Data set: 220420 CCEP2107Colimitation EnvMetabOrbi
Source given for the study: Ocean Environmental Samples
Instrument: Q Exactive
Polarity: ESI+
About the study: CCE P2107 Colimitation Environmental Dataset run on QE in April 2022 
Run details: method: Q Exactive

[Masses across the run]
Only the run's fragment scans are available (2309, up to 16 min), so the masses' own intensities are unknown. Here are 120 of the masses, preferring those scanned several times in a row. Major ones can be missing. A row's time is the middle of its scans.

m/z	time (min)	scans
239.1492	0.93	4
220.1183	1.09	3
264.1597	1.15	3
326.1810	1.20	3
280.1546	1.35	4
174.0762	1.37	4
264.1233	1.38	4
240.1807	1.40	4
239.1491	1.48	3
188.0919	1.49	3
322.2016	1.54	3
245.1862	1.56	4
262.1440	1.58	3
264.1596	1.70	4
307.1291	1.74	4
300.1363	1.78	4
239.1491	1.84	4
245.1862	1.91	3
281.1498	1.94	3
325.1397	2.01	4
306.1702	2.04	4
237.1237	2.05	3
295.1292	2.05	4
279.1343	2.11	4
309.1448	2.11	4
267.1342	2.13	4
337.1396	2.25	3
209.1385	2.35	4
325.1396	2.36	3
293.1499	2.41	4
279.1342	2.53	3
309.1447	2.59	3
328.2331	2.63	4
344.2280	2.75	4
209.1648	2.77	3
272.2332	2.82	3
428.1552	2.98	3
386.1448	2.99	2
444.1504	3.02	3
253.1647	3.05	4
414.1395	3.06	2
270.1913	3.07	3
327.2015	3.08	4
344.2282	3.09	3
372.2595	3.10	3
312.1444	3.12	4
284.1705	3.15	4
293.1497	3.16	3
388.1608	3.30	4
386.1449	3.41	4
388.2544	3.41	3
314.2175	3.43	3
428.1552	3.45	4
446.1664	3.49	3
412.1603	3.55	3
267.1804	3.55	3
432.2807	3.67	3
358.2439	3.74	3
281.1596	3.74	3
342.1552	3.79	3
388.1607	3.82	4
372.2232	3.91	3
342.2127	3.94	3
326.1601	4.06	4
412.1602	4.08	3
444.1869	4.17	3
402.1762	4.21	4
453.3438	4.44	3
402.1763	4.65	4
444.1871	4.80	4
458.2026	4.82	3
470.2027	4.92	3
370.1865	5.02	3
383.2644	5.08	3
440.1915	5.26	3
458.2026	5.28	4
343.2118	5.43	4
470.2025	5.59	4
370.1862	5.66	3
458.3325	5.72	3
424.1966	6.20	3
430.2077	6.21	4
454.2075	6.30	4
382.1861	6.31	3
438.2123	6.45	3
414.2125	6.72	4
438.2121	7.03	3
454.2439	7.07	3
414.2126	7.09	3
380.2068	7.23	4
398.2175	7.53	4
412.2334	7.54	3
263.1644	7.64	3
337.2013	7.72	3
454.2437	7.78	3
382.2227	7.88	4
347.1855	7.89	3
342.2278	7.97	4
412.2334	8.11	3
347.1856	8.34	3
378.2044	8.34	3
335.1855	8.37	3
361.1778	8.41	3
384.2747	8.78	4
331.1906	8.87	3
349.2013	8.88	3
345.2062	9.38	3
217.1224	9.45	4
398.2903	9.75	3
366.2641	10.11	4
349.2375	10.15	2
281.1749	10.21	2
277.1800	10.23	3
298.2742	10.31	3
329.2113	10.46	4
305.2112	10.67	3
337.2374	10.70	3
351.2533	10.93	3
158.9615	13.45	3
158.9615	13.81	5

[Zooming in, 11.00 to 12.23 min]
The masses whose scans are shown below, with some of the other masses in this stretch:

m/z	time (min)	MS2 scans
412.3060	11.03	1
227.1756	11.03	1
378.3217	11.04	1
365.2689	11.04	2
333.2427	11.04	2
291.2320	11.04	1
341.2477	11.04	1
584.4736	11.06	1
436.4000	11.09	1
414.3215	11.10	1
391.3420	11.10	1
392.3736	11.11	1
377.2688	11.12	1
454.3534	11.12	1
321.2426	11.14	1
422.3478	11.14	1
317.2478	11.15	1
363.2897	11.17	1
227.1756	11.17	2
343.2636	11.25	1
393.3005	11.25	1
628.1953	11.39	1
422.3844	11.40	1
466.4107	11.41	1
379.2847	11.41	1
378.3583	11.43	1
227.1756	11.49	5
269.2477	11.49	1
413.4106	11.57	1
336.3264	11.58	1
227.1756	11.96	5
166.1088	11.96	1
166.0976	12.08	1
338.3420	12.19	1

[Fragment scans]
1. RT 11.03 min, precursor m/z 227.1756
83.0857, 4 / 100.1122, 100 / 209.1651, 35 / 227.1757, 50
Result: Ion formula C12H23N2O2+; adduct and structure open.
Peak assignments: 100.1122: C6H14N+ | 209.1651: C12H21N2O+ (H2O lost) | 227.1757: precursor

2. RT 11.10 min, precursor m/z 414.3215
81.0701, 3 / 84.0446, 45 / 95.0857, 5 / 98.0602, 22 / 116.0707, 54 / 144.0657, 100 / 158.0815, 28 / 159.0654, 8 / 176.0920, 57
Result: Ion formula C23H44NO5+; adduct and structure open. Likely class: Carboxylic acids and derivatives.
Peak assignments: 84.0446: C4H6NO+ | 95.0857: C7H11+ | 98.0602: C5H8NO+ | 116.0707: C5H10NO2+ | 144.0657: C6H10NO3+ | 158.0815: C7H12NO3+ | 159.0654: C7H11O4+ | 176.0920: C7H14NO4+

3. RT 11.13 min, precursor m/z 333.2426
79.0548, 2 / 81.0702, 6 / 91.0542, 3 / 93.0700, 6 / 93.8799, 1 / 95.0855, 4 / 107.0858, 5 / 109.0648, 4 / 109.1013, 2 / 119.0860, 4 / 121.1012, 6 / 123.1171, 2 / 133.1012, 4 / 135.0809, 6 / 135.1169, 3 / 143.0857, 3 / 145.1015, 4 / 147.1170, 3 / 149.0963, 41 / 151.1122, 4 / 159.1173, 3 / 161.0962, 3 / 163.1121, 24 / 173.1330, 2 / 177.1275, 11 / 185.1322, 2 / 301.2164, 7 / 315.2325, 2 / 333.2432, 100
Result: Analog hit: 7-ethenyl-1,4a,7-trimethyl-3,4,6,8,8a,9,10,10a-octahydro-2H-phenanthrene-1-carboxylic acid | C=CC1(C)CC=C2C(CCC3C(C)(C(=O)O)CCCC23C)C1 | [M+H]+ | delta +30.0106 | +CH2O. Formula C21H32O3, [M+H]+. The formula is firmer than the structure.
Peak assignments: 81.0702: C6H9+ | 93.0700: C7H9+ | 95.0855: C7H11+ | 107.0858: C8H11+ | 109.1013: C8H13+ | 119.0860: C9H11+ | 121.1012: C9H13+ | 123.1171: C9H15+ | 133.1012: C10H13+ | 135.0809: C9H11O+ | 135.1169: C10H15+ | 145.1015: C11H13+ | 147.1170: C11H15+ | 149.0963: C10H13O+ | 151.1122: C10H15O+ | 159.1173: C12H15+ | 161.0962: C11H13O+ | 163.1121: C11H15O+ | 173.1330: C13H17+ | 177.1275: C12H17O+ | 333.2432: precursor

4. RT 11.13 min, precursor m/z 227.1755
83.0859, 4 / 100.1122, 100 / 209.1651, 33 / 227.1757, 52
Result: Ion formula C12H23N2O2+; adduct and structure open.
Peak assignments: 100.1122: C6H14N+ | 209.1651: C12H21N2O+ (H2O lost) | 227.1757: precursor

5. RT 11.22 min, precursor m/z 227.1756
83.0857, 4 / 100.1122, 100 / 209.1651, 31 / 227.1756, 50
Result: Ion formula C12H23N2O2+; adduct and structure open.
Peak assignments: 83.0857: C6H11+ | 100.1122: C6H14N+ | 209.1651: C12H21N2O+ (H2O lost) | 227.1756: precursor

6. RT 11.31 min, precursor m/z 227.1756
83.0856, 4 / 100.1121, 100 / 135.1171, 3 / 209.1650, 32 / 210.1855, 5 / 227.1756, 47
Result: Ion formula C12H23N2O2+; adduct and structure open.
Peak assignments: 83.0856: C6H11+ | 100.1121: C6H14N+ | 209.1650: C12H21N2O+ (H2O lost) | 227.1756: precursor

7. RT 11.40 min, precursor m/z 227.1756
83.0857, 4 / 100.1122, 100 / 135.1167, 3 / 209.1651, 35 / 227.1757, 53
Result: Ion formula C12H23N2O2+; adduct and structure open.
Peak assignments: 83.0857: C6H11+ | 100.1122: C6H14N+ | 209.1651: C12H21N2O+ (H2O lost) | 227.1757: precursor

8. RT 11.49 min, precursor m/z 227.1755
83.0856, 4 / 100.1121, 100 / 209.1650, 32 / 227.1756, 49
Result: Ion formula C12H23N2O2+; adduct and structure open.
Peak assignments: 100.1121: C6H14N+ | 209.1650: C12H21N2O+ (H2O lost) | 227.1756: precursor

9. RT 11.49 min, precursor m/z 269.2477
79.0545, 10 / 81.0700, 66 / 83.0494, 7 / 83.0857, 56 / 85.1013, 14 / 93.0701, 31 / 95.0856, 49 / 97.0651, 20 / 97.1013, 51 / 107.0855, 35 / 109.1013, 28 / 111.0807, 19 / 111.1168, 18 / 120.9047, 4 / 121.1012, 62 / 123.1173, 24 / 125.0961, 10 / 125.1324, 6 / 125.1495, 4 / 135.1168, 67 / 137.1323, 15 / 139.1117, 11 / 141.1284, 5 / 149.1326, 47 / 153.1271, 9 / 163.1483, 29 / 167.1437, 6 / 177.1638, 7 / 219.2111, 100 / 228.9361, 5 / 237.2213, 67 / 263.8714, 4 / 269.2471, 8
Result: Ion formula C17H33O2+; adduct and structure open. Likely class: Fatty Acyls.
Peak assignments: 79.0545: C6H7+ | 81.0700: C6H9+ | 83.0494: C5H7O+ | 83.0857: C6H11+ | 85.1013: C6H13+ | 93.0701: C7H9+ | 95.0856: C7H11+ | 97.0651: C6H9O+ | 97.1013: C7H13+ | 107.0855: C8H11+ | 109.1013: C8H13+ | 111.0807: C7H11O+ | 111.1168: C8H15+ | 121.1012: C9H13+ | 123.1173: C9H15+ | 125.0961: C8H13O+ | 125.1324: C9H17+ | 135.1168: C10H15+ | 137.1323: C10H17+ | 139.1117: C9H15O+ | 141.1284: C9H17O+ | 153.1271: C10H17O+ | 167.1437: C11H19O+ | 219.2111: C16H27+ | 237.2213: C16H29O+ (CH4O lost) | 269.2471: precursor

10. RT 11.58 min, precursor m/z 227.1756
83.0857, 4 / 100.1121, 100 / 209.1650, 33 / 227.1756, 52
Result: Ion formula C12H23N2O2+; adduct and structure open.
Peak assignments: 83.0857: C6H11+ | 100.1121: C6H14N+ | 209.1650: C12H21N2O+ (H2O lost) | 227.1756: precursor

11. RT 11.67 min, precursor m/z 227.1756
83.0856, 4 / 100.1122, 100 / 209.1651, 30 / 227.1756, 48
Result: Ion formula C12H23N2O2+; adduct and structure open.
Peak assignments: 83.0856: C6H11+ | 100.1122: C6H14N+ | 209.1651: C12H21N2O+ (H2O lost) | 227.1756: precursor

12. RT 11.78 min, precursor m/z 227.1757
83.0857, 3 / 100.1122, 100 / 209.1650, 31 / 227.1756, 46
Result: Ion formula C12H23N2O2+; adduct and structure open.
Peak assignments: 100.1122: C6H14N+ | 209.1650: C12H21N2O+ (H2O lost) | 227.1756: precursor

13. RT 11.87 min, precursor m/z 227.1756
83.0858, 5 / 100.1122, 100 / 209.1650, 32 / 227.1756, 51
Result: Ion formula C12H23N2O2+; adduct and structure open.
Peak assignments: 83.0858: C6H11+ | 100.1122: C6H14N+ | 209.1650: C12H21N2O+ (H2O lost) | 227.1756: precursor

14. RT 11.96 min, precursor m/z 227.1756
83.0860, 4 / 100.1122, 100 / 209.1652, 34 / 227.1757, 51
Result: Ion formula C12H23N2O2+; adduct and structure open.
Peak assignments: 100.1122: C6H14N+ | 209.1652: C12H21N2O+ (H2O lost) | 227.1757: precursor

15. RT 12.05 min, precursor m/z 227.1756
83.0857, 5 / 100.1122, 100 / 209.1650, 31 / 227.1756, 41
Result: Ion formula C12H23N2O2+; adduct and structure open.
Peak assignments: 83.0857: C6H11+ | 100.1122: C6H14N+ | 209.1650: C12H21N2O+ (H2O lost) | 227.1756: precursor

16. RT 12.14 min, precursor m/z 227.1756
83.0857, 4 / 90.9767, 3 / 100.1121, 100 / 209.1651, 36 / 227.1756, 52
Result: Ion formula C12H23N2O2+; adduct and structure open.
Peak assignments: 100.1121: C6H14N+ | 209.1651: C12H21N2O+ (H2O lost) | 227.1756: precursor

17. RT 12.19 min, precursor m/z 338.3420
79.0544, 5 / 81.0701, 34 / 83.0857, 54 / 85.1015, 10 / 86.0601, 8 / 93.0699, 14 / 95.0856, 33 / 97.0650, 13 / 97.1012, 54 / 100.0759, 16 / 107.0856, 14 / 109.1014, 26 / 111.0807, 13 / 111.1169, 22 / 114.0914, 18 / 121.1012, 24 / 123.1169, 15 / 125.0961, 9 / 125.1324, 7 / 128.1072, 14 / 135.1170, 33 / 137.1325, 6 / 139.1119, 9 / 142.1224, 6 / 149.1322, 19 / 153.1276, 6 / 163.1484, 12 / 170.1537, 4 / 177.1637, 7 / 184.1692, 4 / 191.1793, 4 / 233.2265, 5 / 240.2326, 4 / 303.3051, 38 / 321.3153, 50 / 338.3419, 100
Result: Ion C22H44NO+, likely [M+H]+ of C22H43NO; structure open. Likely class: Fatty Acyls.
Peak assignments: 79.0544: C6H7+ | 81.0701: C6H9+ | 83.0857: C6H11+ | 85.1015: C6H13+ | 86.0601: C4H8NO+ | 93.0699: C7H9+ | 95.0856: C7H11+ | 97.0650: C6H9O+ | 97.1012: C7H13+ | 100.0759: C5H10NO+ | 107.0856: C8H11+ | 109.1014: C8H13+ | 111.0807: C7H11O+ | 111.1169: C8H15+ | 114.0914: C6H12NO+ | 121.1012: C9H13+ | 123.1169: C9H15+ | 125.0961: C8H13O+ | 125.1324: C9H17+ | 128.1072: C7H14NO+ | 135.1170: C10H15+ | 137.1325: C10H17+ | 139.1119: C9H15O+ | 142.1224: C8H16NO+ | 149.1322: C11H17+ | 153.1276: C10H17O+ | 163.1484: C12H19+ | 170.1537: C10H20NO+ | 177.1637: C13H21+ | 184.1692: C11H22NO+ | 240.2326: C15H30NO+ (C7H14 lost) | 303.3051: C22H39+ (H2O + NH3 lost) | 321.3153: C22H41O+ (NH3 lost) | 338.3419: precursor

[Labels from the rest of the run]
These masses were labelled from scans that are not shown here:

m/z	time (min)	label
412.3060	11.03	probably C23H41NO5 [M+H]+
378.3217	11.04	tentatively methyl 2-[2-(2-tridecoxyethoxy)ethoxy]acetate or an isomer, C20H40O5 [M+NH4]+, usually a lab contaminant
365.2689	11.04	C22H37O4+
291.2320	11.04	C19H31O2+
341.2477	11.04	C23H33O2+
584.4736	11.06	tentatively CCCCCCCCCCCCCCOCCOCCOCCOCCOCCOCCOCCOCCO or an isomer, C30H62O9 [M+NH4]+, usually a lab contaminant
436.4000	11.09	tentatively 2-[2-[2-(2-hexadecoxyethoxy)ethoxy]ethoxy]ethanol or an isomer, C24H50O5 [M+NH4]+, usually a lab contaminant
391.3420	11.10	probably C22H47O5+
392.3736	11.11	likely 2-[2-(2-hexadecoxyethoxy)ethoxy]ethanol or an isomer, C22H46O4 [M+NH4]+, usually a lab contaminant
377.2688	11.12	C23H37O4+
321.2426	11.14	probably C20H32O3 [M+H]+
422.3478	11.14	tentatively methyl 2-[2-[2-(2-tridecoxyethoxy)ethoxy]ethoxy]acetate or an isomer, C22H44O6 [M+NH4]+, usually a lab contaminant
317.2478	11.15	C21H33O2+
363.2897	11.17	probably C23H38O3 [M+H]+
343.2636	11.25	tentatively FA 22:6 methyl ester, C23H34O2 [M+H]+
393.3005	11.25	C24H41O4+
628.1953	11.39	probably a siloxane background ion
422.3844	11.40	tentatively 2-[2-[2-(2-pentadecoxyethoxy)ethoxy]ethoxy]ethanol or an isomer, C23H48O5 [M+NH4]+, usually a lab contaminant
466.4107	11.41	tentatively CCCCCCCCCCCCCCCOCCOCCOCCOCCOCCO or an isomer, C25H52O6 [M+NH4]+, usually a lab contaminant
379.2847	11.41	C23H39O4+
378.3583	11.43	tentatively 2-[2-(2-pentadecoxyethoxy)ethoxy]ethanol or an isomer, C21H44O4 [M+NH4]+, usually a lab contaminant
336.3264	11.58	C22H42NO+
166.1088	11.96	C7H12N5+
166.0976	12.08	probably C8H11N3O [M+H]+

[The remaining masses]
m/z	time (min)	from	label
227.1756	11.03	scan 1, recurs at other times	C12H23N2O2+ (perhaps background, or a peak's tail)
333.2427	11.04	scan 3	probably C21H32O3 [M+H]+
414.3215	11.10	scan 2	C23H44NO5+
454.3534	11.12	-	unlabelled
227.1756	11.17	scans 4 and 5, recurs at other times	C12H23N2O2+ (perhaps background, or a peak's tail)
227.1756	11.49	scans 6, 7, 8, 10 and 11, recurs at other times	C12H23N2O2+ (perhaps background, or a peak's tail)
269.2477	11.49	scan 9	C17H33O2+
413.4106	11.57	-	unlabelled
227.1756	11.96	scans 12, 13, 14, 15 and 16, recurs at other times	C12H23N2O2+ (perhaps background, or a peak's tail)
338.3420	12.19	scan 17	probably C22H43NO [M+H]+